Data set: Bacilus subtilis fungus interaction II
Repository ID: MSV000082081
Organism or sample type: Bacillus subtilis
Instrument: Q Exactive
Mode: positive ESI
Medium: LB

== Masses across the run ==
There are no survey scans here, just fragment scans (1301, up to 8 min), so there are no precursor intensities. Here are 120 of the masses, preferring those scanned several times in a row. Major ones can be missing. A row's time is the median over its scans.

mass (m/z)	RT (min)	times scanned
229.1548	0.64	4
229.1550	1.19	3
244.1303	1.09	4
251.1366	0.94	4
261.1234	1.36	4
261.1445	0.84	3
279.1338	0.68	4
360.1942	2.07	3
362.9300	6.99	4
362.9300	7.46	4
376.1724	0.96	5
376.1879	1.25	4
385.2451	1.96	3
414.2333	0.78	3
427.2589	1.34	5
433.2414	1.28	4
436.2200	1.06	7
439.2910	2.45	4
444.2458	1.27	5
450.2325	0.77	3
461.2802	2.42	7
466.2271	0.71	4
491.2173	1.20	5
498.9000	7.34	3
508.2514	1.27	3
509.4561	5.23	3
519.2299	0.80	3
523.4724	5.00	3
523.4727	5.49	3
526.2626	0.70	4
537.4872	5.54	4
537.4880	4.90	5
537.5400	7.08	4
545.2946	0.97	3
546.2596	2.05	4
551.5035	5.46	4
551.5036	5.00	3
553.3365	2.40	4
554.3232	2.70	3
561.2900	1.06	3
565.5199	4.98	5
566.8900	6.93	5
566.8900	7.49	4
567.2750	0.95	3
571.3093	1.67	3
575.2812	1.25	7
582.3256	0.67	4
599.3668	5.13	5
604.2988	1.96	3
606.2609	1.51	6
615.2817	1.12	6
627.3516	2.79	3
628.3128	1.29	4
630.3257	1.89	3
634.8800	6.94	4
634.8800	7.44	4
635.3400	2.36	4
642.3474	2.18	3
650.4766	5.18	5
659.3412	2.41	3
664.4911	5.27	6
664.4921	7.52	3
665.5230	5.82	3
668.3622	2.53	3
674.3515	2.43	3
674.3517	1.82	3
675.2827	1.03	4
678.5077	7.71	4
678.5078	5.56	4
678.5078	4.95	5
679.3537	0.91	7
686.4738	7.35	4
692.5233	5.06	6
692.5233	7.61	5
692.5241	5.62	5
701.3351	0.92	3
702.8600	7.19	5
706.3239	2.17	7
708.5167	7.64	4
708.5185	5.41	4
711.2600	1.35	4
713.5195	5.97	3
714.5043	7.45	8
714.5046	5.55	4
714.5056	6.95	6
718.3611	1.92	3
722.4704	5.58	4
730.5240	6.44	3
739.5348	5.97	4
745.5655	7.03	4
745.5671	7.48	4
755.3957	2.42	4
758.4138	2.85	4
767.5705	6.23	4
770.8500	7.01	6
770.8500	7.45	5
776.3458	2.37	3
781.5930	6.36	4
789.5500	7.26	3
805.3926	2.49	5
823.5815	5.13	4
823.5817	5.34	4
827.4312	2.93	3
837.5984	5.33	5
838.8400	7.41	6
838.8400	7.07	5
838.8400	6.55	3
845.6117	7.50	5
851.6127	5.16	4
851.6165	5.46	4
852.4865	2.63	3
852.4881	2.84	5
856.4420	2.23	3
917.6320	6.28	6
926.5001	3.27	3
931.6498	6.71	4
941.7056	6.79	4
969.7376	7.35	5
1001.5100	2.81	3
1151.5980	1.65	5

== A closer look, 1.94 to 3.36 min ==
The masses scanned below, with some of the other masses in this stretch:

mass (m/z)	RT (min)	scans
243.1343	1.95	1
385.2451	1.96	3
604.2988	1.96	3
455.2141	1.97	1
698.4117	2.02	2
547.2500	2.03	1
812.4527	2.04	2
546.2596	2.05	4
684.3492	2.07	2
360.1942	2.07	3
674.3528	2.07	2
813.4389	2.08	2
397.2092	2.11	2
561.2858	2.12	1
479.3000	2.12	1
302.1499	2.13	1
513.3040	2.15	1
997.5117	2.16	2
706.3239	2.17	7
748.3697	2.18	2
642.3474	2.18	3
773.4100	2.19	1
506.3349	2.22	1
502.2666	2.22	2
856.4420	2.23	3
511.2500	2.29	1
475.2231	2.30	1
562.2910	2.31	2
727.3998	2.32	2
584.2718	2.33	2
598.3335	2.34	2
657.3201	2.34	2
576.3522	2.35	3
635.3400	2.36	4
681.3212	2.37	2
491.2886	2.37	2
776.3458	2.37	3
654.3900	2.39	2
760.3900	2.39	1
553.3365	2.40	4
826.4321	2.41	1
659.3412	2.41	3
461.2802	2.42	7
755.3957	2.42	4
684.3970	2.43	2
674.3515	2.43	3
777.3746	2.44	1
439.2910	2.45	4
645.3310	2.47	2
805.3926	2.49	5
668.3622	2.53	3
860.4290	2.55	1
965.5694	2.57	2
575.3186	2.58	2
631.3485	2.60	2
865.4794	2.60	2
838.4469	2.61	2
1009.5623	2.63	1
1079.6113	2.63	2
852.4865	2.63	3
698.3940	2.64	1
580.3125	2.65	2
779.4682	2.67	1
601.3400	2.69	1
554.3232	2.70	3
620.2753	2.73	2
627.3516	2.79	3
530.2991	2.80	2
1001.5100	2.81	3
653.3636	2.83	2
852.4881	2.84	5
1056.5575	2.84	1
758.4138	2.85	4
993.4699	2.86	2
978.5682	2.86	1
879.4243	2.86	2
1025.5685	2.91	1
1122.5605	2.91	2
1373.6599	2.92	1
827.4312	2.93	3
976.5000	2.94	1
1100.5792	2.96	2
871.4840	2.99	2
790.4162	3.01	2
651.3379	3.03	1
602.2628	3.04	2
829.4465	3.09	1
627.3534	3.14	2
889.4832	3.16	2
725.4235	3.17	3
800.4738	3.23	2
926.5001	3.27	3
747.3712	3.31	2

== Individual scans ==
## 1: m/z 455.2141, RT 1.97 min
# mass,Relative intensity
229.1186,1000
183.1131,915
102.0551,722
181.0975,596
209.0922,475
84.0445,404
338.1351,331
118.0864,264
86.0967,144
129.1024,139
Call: The ion is C20H31N4O8+.
Peak assignments:
  338.1351 = C15H20N3O6+ loss of C5H11NO2
  229.1186 = C10H17N2O4+
  209.0922 = C10H13N2O3+
  183.1131 = C9H15N2O2+
  181.0975 = C9H13N2O2+
  129.1024 = C6H13N2O+
  118.0864 = C5H12NO2+
  102.0551 = C4H8NO2+
  86.0967 = C5H12N+
  84.0445 = C4H6NO+

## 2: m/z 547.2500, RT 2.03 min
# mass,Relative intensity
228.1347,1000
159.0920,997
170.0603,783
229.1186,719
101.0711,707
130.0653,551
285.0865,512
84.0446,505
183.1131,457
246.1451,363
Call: Ion C25H35N6O8+, likely [M+H]+ of C25H34N6O8; structure open. Class: Polypeptides.
Ranked candidates for C25H34N6O8 [M+H]+:
  CC(C)C(NC(=O)C(CCC(N)=O)NC(=O)C(CC(=O)O)NC(=O)C(N)Cc1c[nH]c2ccccc12)C(=O)O (in silico) (0.22)
  other (0.78)
Peak assignments:
  285.0865 = C15H13N2O4+
  246.1451 = C10H20N3O4+
  229.1186 = C10H17N2O4+
  228.1347 = C10H18N3O3+
  183.1131 = C9H15N2O2+
  170.0603 = C11H8NO+
  159.0920 = C10H11N2+
  130.0653 = C9H8N+
  101.0711 = C4H9N2O+
  84.0446 = C4H6NO+

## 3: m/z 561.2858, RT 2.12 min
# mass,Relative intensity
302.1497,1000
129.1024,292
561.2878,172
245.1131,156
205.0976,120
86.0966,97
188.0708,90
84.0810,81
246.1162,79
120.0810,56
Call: Tentative composition C27H41N6O5S+. A better scan would help confirm this.
Peak assignments:
  561.2878 = C27H41N6O5S+ precursor
  246.1162 = C11H20NO3S+
  245.1131 = C10H17N2O5+
  205.0976 = C11H13N2O2+
  188.0708 = C11H10NO2+
  129.1024 = C6H13N2O+
  120.0810 = C8H10N+
  86.0966 = C5H12N+
  84.0810 = C5H10N+

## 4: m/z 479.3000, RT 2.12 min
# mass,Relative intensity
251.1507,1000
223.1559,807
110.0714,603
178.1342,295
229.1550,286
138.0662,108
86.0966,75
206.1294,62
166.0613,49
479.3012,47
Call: The ion is C23H39N6O5+. Class: Polypeptides.
Peak assignments:
  479.3012 = C23H39N6O5+ precursor
  251.1507 = C12H19N4O2+
  229.1550 = C11H21N2O3+
  223.1559 = C11H19N4O+
  206.1294 = C11H16N3O+
  178.1342 = C10H16N3+
  166.0613 = C7H8N3O2+
  138.0662 = C6H8N3O+
  110.0714 = C5H8N3+
  86.0966 = C5H12N+

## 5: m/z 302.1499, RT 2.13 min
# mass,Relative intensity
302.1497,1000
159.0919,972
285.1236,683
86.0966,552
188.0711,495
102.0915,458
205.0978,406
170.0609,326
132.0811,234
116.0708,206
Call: The ion is C16H20N3O3+. Class: Carboxylic acids and derivatives.
Peak assignments:
  302.1497 = C16H20N3O3+ precursor
  285.1236 = C16H17N2O3+ loss of NH3
  205.0978 = C11H13N2O2+ loss of C5H7NO
  188.0711 = C11H10NO2+ loss of C5H10N2O
  170.0609 = C11H8NO+ loss of C5H12N2O2
  159.0919 = C10H11N2+ loss of C6H9NO3
  132.0811 = C9H10N+ loss of C7H10N2O3
  116.0708 = C5H10NO2+ loss of C11H10N2O
  102.0915 = C5H12NO+
  86.0966 = C5H12N+

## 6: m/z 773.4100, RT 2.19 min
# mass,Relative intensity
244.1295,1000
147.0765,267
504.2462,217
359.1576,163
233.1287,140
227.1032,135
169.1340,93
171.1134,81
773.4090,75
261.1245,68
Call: Small ions: 169.1340 C9H17N2O+, 147.0765 C5H11N2O3+. Formula: undetermined. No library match.

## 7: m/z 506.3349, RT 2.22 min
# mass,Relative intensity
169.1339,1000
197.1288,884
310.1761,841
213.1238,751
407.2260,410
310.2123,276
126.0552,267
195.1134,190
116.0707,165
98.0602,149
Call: Tentative composition C26H44N5O5+.
Peak assignments:
  310.2123 = C16H28N3O3+ loss of C10H16N2O2
  310.1761 = C15H24N3O4+ loss of C11H20N2O
  213.1238 = C10H17N2O3+
  197.1288 = C10H17N2O2+
  195.1134 = C10H15N2O2+
  169.1339 = C9H17N2O+
  126.0552 = C6H8NO2+
  116.0707 = C5H10NO2+
  98.0602 = C5H8NO+

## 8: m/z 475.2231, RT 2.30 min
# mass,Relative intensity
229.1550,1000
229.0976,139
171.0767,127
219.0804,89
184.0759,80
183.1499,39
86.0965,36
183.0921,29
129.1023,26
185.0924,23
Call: The ion is C20H35N4O7S+.
Peak assignments:
  229.1550 = C11H21N2O3+
  171.0767 = C7H11N2O3+

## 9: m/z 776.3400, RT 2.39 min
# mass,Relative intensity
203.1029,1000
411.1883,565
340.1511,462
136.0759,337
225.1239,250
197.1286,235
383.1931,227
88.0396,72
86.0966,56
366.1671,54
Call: Small ions: 136.0759 C8H10NO+, 88.0396 C3H6NO2+, 86.0966 C5H12N+. Formula: undetermined. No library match.

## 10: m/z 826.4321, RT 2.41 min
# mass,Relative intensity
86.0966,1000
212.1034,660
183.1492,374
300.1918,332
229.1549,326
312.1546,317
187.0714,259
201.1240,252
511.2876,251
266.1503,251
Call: Ion C36H60N9O13+, likely [M+H]+ of C36H59N9O13; structure open.
Peak assignments:
  300.1918 = C14H26N3O4+
  266.1503 = C13H20N3O3+
  229.1549 = C11H21N2O3+
  212.1034 = C9H14N3O3+
  201.1240 = C9H17N2O3+
  187.0714 = C7H11N2O4+
  183.1492 = C10H19N2O+
  86.0966 = C5H12N+

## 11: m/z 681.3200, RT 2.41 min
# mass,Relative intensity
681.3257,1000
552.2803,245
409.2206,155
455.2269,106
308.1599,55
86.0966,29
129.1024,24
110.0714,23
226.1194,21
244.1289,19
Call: Tentative composition C32H46N6NaO9+. A better scan would help confirm this.
Peak assignments:
  681.3257 = C32H46N6NaO9+ precursor
  552.2803 = C27H39N5NaO6+ loss of C5H7NO3
  244.1289 = C10H18N3O4+
  129.1024 = C6H13N2O+
  110.0714 = C5H8N3+
  86.0966 = C5H12N+

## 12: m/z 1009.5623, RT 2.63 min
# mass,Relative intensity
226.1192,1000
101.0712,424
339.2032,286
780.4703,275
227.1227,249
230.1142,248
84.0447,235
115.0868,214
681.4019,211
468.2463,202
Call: Small ions: 115.0868 C5H11N2O+, 101.0712 C4H9N2O+, 84.0447 C4H6NO+. Formula: undetermined. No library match.

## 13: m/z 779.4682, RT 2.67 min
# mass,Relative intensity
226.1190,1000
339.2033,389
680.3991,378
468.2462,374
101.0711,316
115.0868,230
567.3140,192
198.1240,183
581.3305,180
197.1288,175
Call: Ion C37H63N8O10+, likely [M+H]+ of C37H62N8O10; structure open. Class: Carboxylic acids and derivatives.
Peak assignments:
  680.3991 = C32H54N7O9+ loss of C5H9NO
  468.2462 = C21H34N5O7+
  226.1190 = C10H16N3O3+
  198.1240 = C9H16N3O2+
  197.1288 = C10H17N2O2+
  115.0868 = C5H11N2O+
  101.0711 = C4H9N2O+

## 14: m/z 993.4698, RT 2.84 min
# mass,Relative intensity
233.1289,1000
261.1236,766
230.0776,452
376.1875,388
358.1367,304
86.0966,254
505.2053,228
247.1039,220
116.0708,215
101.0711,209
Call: Ion C47H65N10O14+, likely [M+H]+ of C47H64N10O14; structure open.
Peak assignments:
  261.1236 = C14H17N2O3+
  247.1039 = C8H15N4O5+
  233.1289 = C13H17N2O2+
  116.0708 = C5H10NO2+
  101.0711 = C4H9N2O+
  86.0966 = C5H12N+

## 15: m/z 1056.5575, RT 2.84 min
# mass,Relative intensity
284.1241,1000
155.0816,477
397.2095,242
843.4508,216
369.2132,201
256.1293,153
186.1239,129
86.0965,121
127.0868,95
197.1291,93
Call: Small ions: 127.0868 C6H11N2O+, 86.0965 C5H12N+. Formula: undetermined. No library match.

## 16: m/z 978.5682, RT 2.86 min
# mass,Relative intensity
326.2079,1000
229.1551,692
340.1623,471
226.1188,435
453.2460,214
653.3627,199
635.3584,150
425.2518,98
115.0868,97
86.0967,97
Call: Ion C45H76N11O13+, likely [M+H]+ of C45H75N11O13; structure open.
Peak assignments:
  229.1551 = C11H21N2O3+
  226.1188 = C10H16N3O3+
  115.0868 = C5H11N2O+
  86.0967 = C5H12N+

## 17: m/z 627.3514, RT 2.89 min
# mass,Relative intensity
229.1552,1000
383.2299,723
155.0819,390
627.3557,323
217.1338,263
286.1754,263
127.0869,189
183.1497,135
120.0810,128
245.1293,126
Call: Likely Isoleucine, L-prolyl-phenylalanyl-prolylglycyl-prolyl-, CCC(C)C(NC(=O)C1CCCN1C(=O)CNC(=O)C1CCCN1C(=O)C(Cc1ccccc1)NC(=O)C1CCCN1)C(=O)O or a close isomer (C32H46N6O7, [M+H]+). Class: Polypeptides.
Peak assignments:
  627.3557 = C32H47N6O7+ precursor
  383.2299 = C18H31N4O5+
  245.1293 = C14H17N2O2+
  229.1552 = C11H21N2O3+
  217.1338 = C13H17N2O+
  183.1497 = C10H19N2O+
  155.0819 = C7H11N2O2+
  127.0869 = C6H11N2O+
  120.0810 = C8H10N+

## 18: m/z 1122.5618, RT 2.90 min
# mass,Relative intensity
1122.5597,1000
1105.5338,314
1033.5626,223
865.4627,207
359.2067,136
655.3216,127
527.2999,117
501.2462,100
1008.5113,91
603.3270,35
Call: Ion C55H77N11NaO13+, likely [M+Na]+ of C55H77N11O13; structure open. Class: Carboxylic acids and derivatives. Another ion of the same compound would help confirm this.
Peak assignments:
  1122.5597 = C55H77N11NaO13+ precursor
  1105.5338 = C55H74N10NaO13+ loss of NH3
  1033.5626 = C53H77N8O13+ loss of C2N3Na

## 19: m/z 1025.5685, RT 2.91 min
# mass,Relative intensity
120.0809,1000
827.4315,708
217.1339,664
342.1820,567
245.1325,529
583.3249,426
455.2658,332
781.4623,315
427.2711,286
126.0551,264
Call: Tentative composition C50H77N10O13+.
Peak assignments:
  342.1820 = C19H24N3O3+
  217.1339 = C13H17N2O+
  126.0551 = C6H8NO2+
  120.0809 = C8H10N+

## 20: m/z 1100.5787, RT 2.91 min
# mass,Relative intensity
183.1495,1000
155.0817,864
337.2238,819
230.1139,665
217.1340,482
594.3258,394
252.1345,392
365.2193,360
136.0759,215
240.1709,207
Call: Appears at about the same time as scan 18, and together they fit one molecule, C55H77N11O13, as [M+Na]+ there and [M+H]+ here. Tentatively CCC(C)C(NC(=O)C1CCCN1C(=O)CNC(=O)C1CCCN1C(=O)C(Cc1ccccc1)NC(=O)C1CCCN1C(=O)C(Cc1ccc(O)cc1)NC(=O)C(N)C(C)C)C(=O)N1CCCC1C(=O)NC(CC(N)=O)C(=O)O or a related isomer (C55H77N11O13, [M+H]+). Class: Carboxylic acids and derivatives.
Ranked candidates for C55H77N11O13 [M+H]+:
  CCC(C)C(NC(=O)C1CCCN1C(=O)CNC(=O)C1CCCN1C(=O)C(Cc1ccccc1)NC(=O)C1CCCN1C(=O)C(Cc1ccc(O)cc1)NC(=O)C(N)C(C)C)C(=O)N1CCCC1C(=O)NC(CC(N)=O)C(=O)O (0.20)
  other (0.80)
Peak assignments:
  252.1345 = C12H18N3O3+
  240.1709 = C12H22N3O2+
  230.1139 = C9H16N3O4+
  217.1340 = C13H17N2O+
  183.1495 = C10H19N2O+
  155.0817 = C7H11N2O2+
  136.0759 = C8H10NO+

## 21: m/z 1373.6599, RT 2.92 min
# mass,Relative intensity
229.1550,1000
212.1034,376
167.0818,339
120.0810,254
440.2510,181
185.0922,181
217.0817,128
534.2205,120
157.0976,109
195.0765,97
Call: Small ions: 167.0818 C8H11N2O2+, 157.0976 C7H13N2O2+, 120.0810 C8H10N+. Formula: undetermined. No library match.

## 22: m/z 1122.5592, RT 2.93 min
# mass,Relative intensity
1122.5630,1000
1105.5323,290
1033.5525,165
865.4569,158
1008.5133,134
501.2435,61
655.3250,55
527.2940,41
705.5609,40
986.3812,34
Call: Elutes with scan 20, and the two masses fit one molecule, C55H77N11O13, as [M+H]+ there and [M+Na]+ here. So this ion is probably C55H77N11NaO13+.
Peak assignments:
  1122.5630 = C55H77N11NaO13+ precursor
  1105.5323 = C55H74N10NaO13+ loss of NH3

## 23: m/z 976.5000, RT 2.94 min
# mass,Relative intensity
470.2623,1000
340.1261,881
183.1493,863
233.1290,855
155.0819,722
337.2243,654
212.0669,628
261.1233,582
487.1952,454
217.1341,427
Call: Small ions: 155.0819 C7H11N2O2+. Formula: undetermined. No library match.

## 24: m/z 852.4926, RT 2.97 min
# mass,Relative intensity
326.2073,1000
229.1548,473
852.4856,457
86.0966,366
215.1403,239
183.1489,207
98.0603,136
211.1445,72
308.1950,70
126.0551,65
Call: Small ions: 126.0551 C6H8NO2+, 98.0603 C5H8NO+, 86.0966 C5H12N+. Formula: undetermined. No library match.

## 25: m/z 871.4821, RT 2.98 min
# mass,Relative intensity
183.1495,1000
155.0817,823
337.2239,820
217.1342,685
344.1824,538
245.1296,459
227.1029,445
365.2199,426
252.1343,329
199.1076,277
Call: Small ions: 155.0817 C7H11N2O2+. Formula: undetermined. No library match.

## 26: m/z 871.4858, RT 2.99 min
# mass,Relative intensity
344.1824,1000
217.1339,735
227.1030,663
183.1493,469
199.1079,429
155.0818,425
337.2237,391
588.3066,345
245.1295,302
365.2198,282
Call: Small ions: 155.0818 C7H11N2O2+. Formula: undetermined. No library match.

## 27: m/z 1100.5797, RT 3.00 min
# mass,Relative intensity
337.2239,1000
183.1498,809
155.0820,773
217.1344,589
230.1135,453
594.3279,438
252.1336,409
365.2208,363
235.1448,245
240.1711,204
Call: Appears at about the same time as scan 18, and the two masses fit one molecule, C55H77N11O13, as [M+Na]+ there and [M+H]+ here. Tentatively CCC(C)C(NC(=O)C1CCCN1C(=O)CNC(=O)C1CCCN1C(=O)C(Cc1ccccc1)NC(=O)C1CCCN1C(=O)C(Cc1ccc(O)cc1)NC(=O)C(N)C(C)C)C(=O)N1CCCC1C(=O)NC(CC(N)=O)C(=O)O or a related isomer (C55H77N11O13, [M+H]+). Class: Carboxylic acids and derivatives.
Ranked candidates for C55H77N11O13 [M+H]+:
  CCC(C)C(NC(=O)C1CCCN1C(=O)CNC(=O)C1CCCN1C(=O)C(Cc1ccccc1)NC(=O)C1CCCN1C(=O)C(Cc1ccc(O)cc1)NC(=O)C(N)C(C)C)C(=O)N1CCCC1C(=O)NC(CC(N)=O)C(=O)O (0.20)
  other (0.80)
Peak assignments:
  252.1336 = C12H18N3O3+
  240.1711 = C12H22N3O2+
  235.1448 = C13H19N2O2+
  230.1135 = C9H16N3O4+
  217.1344 = C13H17N2O+
  183.1498 = C10H19N2O+
  155.0820 = C7H11N2O2+

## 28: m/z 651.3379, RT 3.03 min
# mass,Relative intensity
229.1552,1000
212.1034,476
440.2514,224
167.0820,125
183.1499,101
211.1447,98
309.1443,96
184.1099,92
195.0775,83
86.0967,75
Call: Ion C30H47N6O10+, likely [M+H]+ of C30H46N6O10; structure open.
Peak assignments:
  309.1443 = C15H21N2O5+
  229.1552 = C11H21N2O3+
  212.1034 = C9H14N3O3+
  211.1447 = C11H19N2O2+
  195.0775 = C9H11N2O3+
  183.1499 = C10H19N2O+
  167.0820 = C8H11N2O2+
  86.0967 = C5H12N+

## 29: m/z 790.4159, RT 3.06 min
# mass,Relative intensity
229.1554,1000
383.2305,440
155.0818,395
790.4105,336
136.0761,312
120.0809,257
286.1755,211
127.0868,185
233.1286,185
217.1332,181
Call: Likely CCC(C)C(NC(=O)C1CCCN1C(=O)CNC(=O)C1CCCN1C(=O)C(Cc1ccccc1)NC(=O)C1CCCN1C(=O)C(N)Cc1ccc(O)cc1)C(=O)O or a close isomer (C41H55N7O9, [M+H]+).
Peak assignments:
  790.4105 = C41H56N7O9+ precursor
  383.2305 = C18H31N4O5+
  286.1755 = C13H24N3O4+
  233.1286 = C13H17N2O2+
  229.1554 = C11H21N2O3+
  217.1332 = C13H17N2O+
  155.0818 = C7H11N2O2+
  136.0761 = C8H10NO+
  127.0868 = C6H11N2O+
  120.0809 = C8H10N+

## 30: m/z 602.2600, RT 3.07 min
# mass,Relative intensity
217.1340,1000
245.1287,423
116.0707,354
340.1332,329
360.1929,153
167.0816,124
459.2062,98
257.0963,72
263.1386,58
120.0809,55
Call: Small ions: 120.0809 C8H10N+, 116.0707 C5H10NO2+. Formula: undetermined. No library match.

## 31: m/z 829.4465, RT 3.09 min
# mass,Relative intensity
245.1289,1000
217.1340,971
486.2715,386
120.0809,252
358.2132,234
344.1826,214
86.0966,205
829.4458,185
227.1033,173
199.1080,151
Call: Ion C40H61N8O11+, likely [M+H]+ of C40H60N8O11; structure open. Class: Polypeptides.
Peak assignments:
  829.4458 = C40H61N8O11+ precursor
  358.2132 = C20H28N3O3+
  245.1289 = C14H17N2O2+
  217.1340 = C13H17N2O+
  199.1080 = C9H15N2O3+
  120.0809 = C8H10N+
  86.0966 = C5H12N+

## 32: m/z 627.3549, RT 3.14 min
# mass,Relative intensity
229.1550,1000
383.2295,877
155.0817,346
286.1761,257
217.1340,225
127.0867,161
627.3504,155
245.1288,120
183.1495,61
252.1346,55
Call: Likely Isoleucine, L-prolyl-phenylalanyl-prolylglycyl-prolyl-, CCC(C)C(NC(=O)C1CCCN1C(=O)CNC(=O)C1CCCN1C(=O)C(Cc1ccccc1)NC(=O)C1CCCN1)C(=O)O or a close isomer (C32H46N6O7, [M+H]+). Class: Polypeptides.
Peak assignments:
  627.3504 = C32H47N6O7+ precursor
  383.2295 = C18H31N4O5+
  286.1761 = C13H24N3O4+
  252.1346 = C12H18N3O3+
  245.1288 = C14H17N2O2+
  229.1550 = C11H21N2O3+
  217.1340 = C13H17N2O+
  183.1495 = C10H19N2O+
  155.0817 = C7H11N2O2+
  127.0867 = C6H11N2O+

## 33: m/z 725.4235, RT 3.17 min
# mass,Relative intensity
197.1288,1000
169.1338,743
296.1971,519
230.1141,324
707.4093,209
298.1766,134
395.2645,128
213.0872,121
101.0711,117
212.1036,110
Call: Ion C33H57N8O10+, likely [M+H]+ of C33H56N8O10; structure open. Class: Carboxylic acids and derivatives.
Peak assignments:
  707.4093 = C33H55N8O9+ loss of H2O
  296.1971 = C15H26N3O3+
  213.0872 = C9H13N2O4+
  212.1036 = C9H14N3O3+
  197.1288 = C10H17N2O2+
  169.1338 = C9H17N2O+
  101.0711 = C4H9N2O+

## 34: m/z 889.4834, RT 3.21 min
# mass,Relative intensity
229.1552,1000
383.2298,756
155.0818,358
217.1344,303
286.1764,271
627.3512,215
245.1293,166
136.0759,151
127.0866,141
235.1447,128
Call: Tentatively CCC(C)C(NC(=O)C1CCCN1C(=O)CNC(=O)C1CCCN1C(=O)C(Cc1ccccc1)NC(=O)C1CCCN1C(=O)C(Cc1ccc(O)cc1)NC(=O)C(N)C(C)C)C(=O)O or a related isomer (C46H64N8O10, [M+H]+). Class: Carboxylic acids and derivatives.
Ranked candidates for C46H64N8O10 [M+H]+:
  CCC(C)C(NC(=O)C1CCCN1C(=O)CNC(=O)C1CCCN1C(=O)C(Cc1ccccc1)NC(=O)C1CCCN1C(=O)C(Cc1ccc(O)cc1)NC(=O)C(N)C(C)C)C(=O)O (0.37)
  CCC(C)C(NC(=O)C1CCCN1C(=O)CNC(=O)C1CCCN1C(=O)C(Cc1ccccc1)NC(=O)C1CCCN1C(=O)C(NC(=O)C(N)Cc1ccc(O)cc1)C(C)C)C(=O)O (in silico) (0.03)
  other (0.60)
Peak assignments:
  245.1293 = C14H17N2O2+
  235.1447 = C13H19N2O2+
  229.1552 = C11H21N2O3+
  217.1344 = C13H17N2O+
  155.0818 = C7H11N2O2+
  136.0759 = C8H10NO+
  127.0866 = C6H11N2O+

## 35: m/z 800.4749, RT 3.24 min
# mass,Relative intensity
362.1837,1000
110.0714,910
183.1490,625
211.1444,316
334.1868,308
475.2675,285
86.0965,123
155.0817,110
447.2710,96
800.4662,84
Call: Small ions: 155.0817 C7H11N2O2+, 110.0714 C5H8N3+, 86.0965 C5H12N+. Formula: undetermined. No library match.

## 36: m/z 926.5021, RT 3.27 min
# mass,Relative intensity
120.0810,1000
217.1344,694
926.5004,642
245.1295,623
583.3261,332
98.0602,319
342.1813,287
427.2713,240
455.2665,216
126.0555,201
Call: Tentatively CCC(C)C(NC(=O)C(Cc1ccccc1)NC(=O)C1CCCN1C(=O)C1CCCN1C(=O)C(N)C(C)C)C(=O)NC(CCC(N)=O)C(=O)N1CCCC1C(=O)NC(CCC(=O)O)C(=O)O or a related isomer (C45H67N9O12, [M+H]+). Class: Polypeptides.
Peak assignments:
  926.5004 = C45H68N9O12+ precursor
  342.1813 = C19H24N3O3+
  245.1295 = C14H17N2O2+
  217.1344 = C13H17N2O+
  126.0555 = C6H8NO2+
  120.0810 = C8H10N+
  98.0602 = C5H8NO+

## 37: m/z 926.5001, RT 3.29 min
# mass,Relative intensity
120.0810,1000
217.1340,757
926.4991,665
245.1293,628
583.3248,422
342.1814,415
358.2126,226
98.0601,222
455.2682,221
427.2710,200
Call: Tentatively CCC(C)C(NC(=O)C(Cc1ccccc1)NC(=O)C1CCCN1C(=O)C1CCCN1C(=O)C(N)C(C)C)C(=O)NC(CCC(N)=O)C(=O)N1CCCC1C(=O)NC(CCC(=O)O)C(=O)O or a related isomer (C45H67N9O12, [M+H]+). Class: Polypeptides.
Peak assignments:
  926.4991 = C45H68N9O12+ precursor
  358.2126 = C20H28N3O3+
  342.1814 = C19H24N3O3+
  245.1293 = C14H17N2O2+
  217.1340 = C13H17N2O+
  120.0810 = C8H10N+
  98.0601 = C5H8NO+

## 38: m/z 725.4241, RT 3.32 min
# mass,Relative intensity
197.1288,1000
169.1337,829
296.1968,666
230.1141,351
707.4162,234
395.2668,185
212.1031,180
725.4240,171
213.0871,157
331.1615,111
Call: Ion C33H57N8O10+, likely [M+H]+ of C33H56N8O10; structure open. Class: Carboxylic acids and derivatives.
Peak assignments:
  725.4240 = C33H57N8O10+ precursor
  296.1968 = C15H26N3O3+
  213.0871 = C9H13N2O4+
  212.1031 = C9H14N3O3+
  197.1288 = C10H17N2O2+
  169.1337 = C9H17N2O+

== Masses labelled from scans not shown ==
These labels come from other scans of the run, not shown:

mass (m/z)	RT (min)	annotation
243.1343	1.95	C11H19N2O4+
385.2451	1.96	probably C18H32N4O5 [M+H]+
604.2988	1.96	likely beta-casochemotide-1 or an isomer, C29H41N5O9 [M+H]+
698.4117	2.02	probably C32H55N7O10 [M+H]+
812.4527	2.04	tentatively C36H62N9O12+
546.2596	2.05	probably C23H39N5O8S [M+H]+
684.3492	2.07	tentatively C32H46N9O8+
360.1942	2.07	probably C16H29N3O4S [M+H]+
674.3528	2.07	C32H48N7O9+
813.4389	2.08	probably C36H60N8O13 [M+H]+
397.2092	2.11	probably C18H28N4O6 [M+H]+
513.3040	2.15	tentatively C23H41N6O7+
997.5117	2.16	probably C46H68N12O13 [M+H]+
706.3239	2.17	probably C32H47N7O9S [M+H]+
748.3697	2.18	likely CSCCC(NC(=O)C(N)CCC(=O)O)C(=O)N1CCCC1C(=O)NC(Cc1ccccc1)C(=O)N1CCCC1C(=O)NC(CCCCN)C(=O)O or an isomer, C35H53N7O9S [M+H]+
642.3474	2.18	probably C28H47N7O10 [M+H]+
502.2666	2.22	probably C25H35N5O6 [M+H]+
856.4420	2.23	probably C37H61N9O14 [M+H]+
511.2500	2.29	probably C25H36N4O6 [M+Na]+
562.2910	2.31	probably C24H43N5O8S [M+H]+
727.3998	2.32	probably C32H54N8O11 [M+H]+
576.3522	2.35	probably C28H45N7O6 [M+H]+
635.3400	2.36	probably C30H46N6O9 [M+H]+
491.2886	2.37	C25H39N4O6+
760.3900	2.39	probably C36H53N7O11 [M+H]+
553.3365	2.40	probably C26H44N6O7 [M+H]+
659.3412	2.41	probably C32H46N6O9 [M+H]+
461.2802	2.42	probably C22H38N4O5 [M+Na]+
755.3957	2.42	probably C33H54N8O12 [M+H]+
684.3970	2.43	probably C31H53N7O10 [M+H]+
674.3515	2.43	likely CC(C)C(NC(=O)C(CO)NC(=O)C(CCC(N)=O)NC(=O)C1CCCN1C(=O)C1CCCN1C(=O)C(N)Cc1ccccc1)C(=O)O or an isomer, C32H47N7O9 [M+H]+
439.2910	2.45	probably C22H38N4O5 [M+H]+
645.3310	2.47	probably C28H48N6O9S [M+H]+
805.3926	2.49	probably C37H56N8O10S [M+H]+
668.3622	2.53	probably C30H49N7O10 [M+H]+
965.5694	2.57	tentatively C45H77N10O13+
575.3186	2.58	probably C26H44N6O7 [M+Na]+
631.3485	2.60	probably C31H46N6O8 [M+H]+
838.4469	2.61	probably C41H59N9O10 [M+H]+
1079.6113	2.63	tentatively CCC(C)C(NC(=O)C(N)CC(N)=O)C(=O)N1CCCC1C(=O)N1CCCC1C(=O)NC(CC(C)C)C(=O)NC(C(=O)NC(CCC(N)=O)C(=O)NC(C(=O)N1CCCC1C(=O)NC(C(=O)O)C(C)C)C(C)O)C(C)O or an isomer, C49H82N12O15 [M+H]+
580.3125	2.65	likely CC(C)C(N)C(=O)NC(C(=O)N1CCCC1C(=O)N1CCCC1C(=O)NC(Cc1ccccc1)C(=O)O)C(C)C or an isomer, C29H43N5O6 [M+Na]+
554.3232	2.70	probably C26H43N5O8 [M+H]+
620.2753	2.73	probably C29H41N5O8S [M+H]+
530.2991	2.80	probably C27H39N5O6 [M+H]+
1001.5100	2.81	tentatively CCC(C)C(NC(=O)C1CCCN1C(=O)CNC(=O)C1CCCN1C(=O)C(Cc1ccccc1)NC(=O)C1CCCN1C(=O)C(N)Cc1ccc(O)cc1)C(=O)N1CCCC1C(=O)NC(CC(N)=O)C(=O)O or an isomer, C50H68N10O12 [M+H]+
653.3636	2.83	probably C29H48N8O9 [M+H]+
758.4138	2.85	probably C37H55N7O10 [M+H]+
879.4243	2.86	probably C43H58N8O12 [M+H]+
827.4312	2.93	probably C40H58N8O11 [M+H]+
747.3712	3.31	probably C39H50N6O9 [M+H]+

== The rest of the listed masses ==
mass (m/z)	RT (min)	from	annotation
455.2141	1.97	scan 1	C20H31N4O8+
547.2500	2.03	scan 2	probably C25H34N6O8 [M+H]+
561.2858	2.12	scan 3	tentatively C27H41N6O5S+
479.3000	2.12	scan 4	C23H39N6O5+
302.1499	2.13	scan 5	C16H20N3O3+
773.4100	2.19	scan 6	not assigned
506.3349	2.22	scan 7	tentatively C26H44N5O5+
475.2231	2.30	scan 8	C20H35N4O7S+
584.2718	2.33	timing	probably [M+Na]+ of the molecule that gives 562.2910 (C24H43N5O8S)
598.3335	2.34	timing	probably [M+Na]+ of the molecule that gives 576.3522 (C28H45N7O6)
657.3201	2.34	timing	probably [M+Na]+ of the molecule that gives 635.3400 (C30H46N6O9)
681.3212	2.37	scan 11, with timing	probably [M+Na]+ of the molecule that gives 659.3412 (C32H46N6O9)
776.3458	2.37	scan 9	not assigned
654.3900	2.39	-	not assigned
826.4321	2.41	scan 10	probably C36H59N9O13 [M+H]+
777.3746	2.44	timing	probably [M+Na]+ of the molecule that gives 755.3957 (C33H54N8O12)
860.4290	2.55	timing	probably [M+Na]+ of the molecule that gives 838.4469 (C41H59N9O10)
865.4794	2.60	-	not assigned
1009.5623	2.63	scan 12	not assigned
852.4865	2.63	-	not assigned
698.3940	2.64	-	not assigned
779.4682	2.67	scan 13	probably C37H62N8O10 [M+H]+
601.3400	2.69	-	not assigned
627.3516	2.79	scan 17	likely Isoleucine, L-prolyl-phenylalanyl-prolylglycyl-prolyl- or an isomer, C32H46N6O7 [M+H]+
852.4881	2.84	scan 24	not assigned
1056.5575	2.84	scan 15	not assigned
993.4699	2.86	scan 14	probably C47H64N10O14 [M+H]+
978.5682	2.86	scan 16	probably C45H75N11O13 [M+H]+
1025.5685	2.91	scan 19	tentatively C50H77N10O13+
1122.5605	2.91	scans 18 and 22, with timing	probably [M+Na]+ of the molecule that gives 1100.5792 (C55H77N11O13)
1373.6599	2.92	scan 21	not assigned
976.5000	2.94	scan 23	not assigned
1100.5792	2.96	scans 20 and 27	tentatively CCC(C)C(NC(=O)C1CCCN1C(=O)CNC(=O)C1CCCN1C(=O)C(Cc1ccccc1)NC(=O)C1CCCN1C(=O)C(Cc1ccc(O)cc1)NC(=O)C(N)C(C)C)C(=O)N1CCCC1C(=O)NC(CC(N)=O)C(=O)O or an isomer, C55H77N11O13 [M+H]+
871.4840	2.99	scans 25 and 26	not assigned
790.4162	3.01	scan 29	likely CCC(C)C(NC(=O)C1CCCN1C(=O)CNC(=O)C1CCCN1C(=O)C(Cc1ccccc1)NC(=O)C1CCCN1C(=O)C(N)Cc1ccc(O)cc1)C(=O)O or an isomer, C41H55N7O9 [M+H]+
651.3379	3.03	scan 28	probably C30H46N6O10 [M+H]+
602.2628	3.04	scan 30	not assigned
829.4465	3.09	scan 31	probably C40H60N8O11 [M+H]+
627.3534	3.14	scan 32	likely Isoleucine, L-prolyl-phenylalanyl-prolylglycyl-prolyl- or an isomer, C32H46N6O7 [M+H]+
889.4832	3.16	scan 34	tentatively CCC(C)C(NC(=O)C1CCCN1C(=O)CNC(=O)C1CCCN1C(=O)C(Cc1ccccc1)NC(=O)C1CCCN1C(=O)C(Cc1ccc(O)cc1)NC(=O)C(N)C(C)C)C(=O)O or an isomer, C46H64N8O10 [M+H]+
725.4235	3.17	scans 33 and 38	probably C33H56N8O10 [M+H]+
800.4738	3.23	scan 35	not assigned
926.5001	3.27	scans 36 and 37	tentatively CCC(C)C(NC(=O)C(Cc1ccccc1)NC(=O)C1CCCN1C(=O)C1CCCN1C(=O)C(N)C(C)C)C(=O)NC(CCC(N)=O)C(=O)N1CCCC1C(=O)NC(CCC(=O)O)C(=O)O or an isomer, C45H67N9O12 [M+H]+

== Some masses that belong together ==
- At 2.31 min, 2 masses probably come from one molecule, C24H43N5O8S: 562.2910 [M+H]+ and 584.2718 [M+Na]+.
- At 2.35 min, 2 masses probably come from one molecule, C28H45N7O6: 576.3522 [M+H]+ and 598.3335 [M+Na]+.
- At 2.36 min, 2 masses probably come from one molecule, C30H46N6O9: 635.3400 [M+H]+ and 657.3201 [M+Na]+.
- At 2.41 min, 2 masses probably come from one molecule, C32H46N6O9: 659.3412 [M+H]+ and 681.3212 [M+Na]+.
- At 2.42 min, 2 masses probably come from one molecule, C33H54N8O12: 755.3957 [M+H]+ and 777.3746 [M+Na]+.
- At 2.61 min, 2 masses probably come from one molecule, C41H59N9O10: 838.4469 [M+H]+ and 860.4290 [M+Na]+.
- At 2.96 min, 2 masses probably come from one molecule, tentatively CCC(C)C(NC(=O)C1CCCN1C(=O)CNC(=O)C1CCCN1C(=O)C(Cc1ccccc1)NC(=O)C1CCCN1C(=O)C(Cc1ccc(O)cc1)NC(=O)C(N)C(C)C)C(=O)N1CCCC1C(=O)NC(CC(N)=O)C(=O)O or an isomer (C55H77N11O13): 1100.5792 [M+H]+ and 1122.5605 [M+Na]+.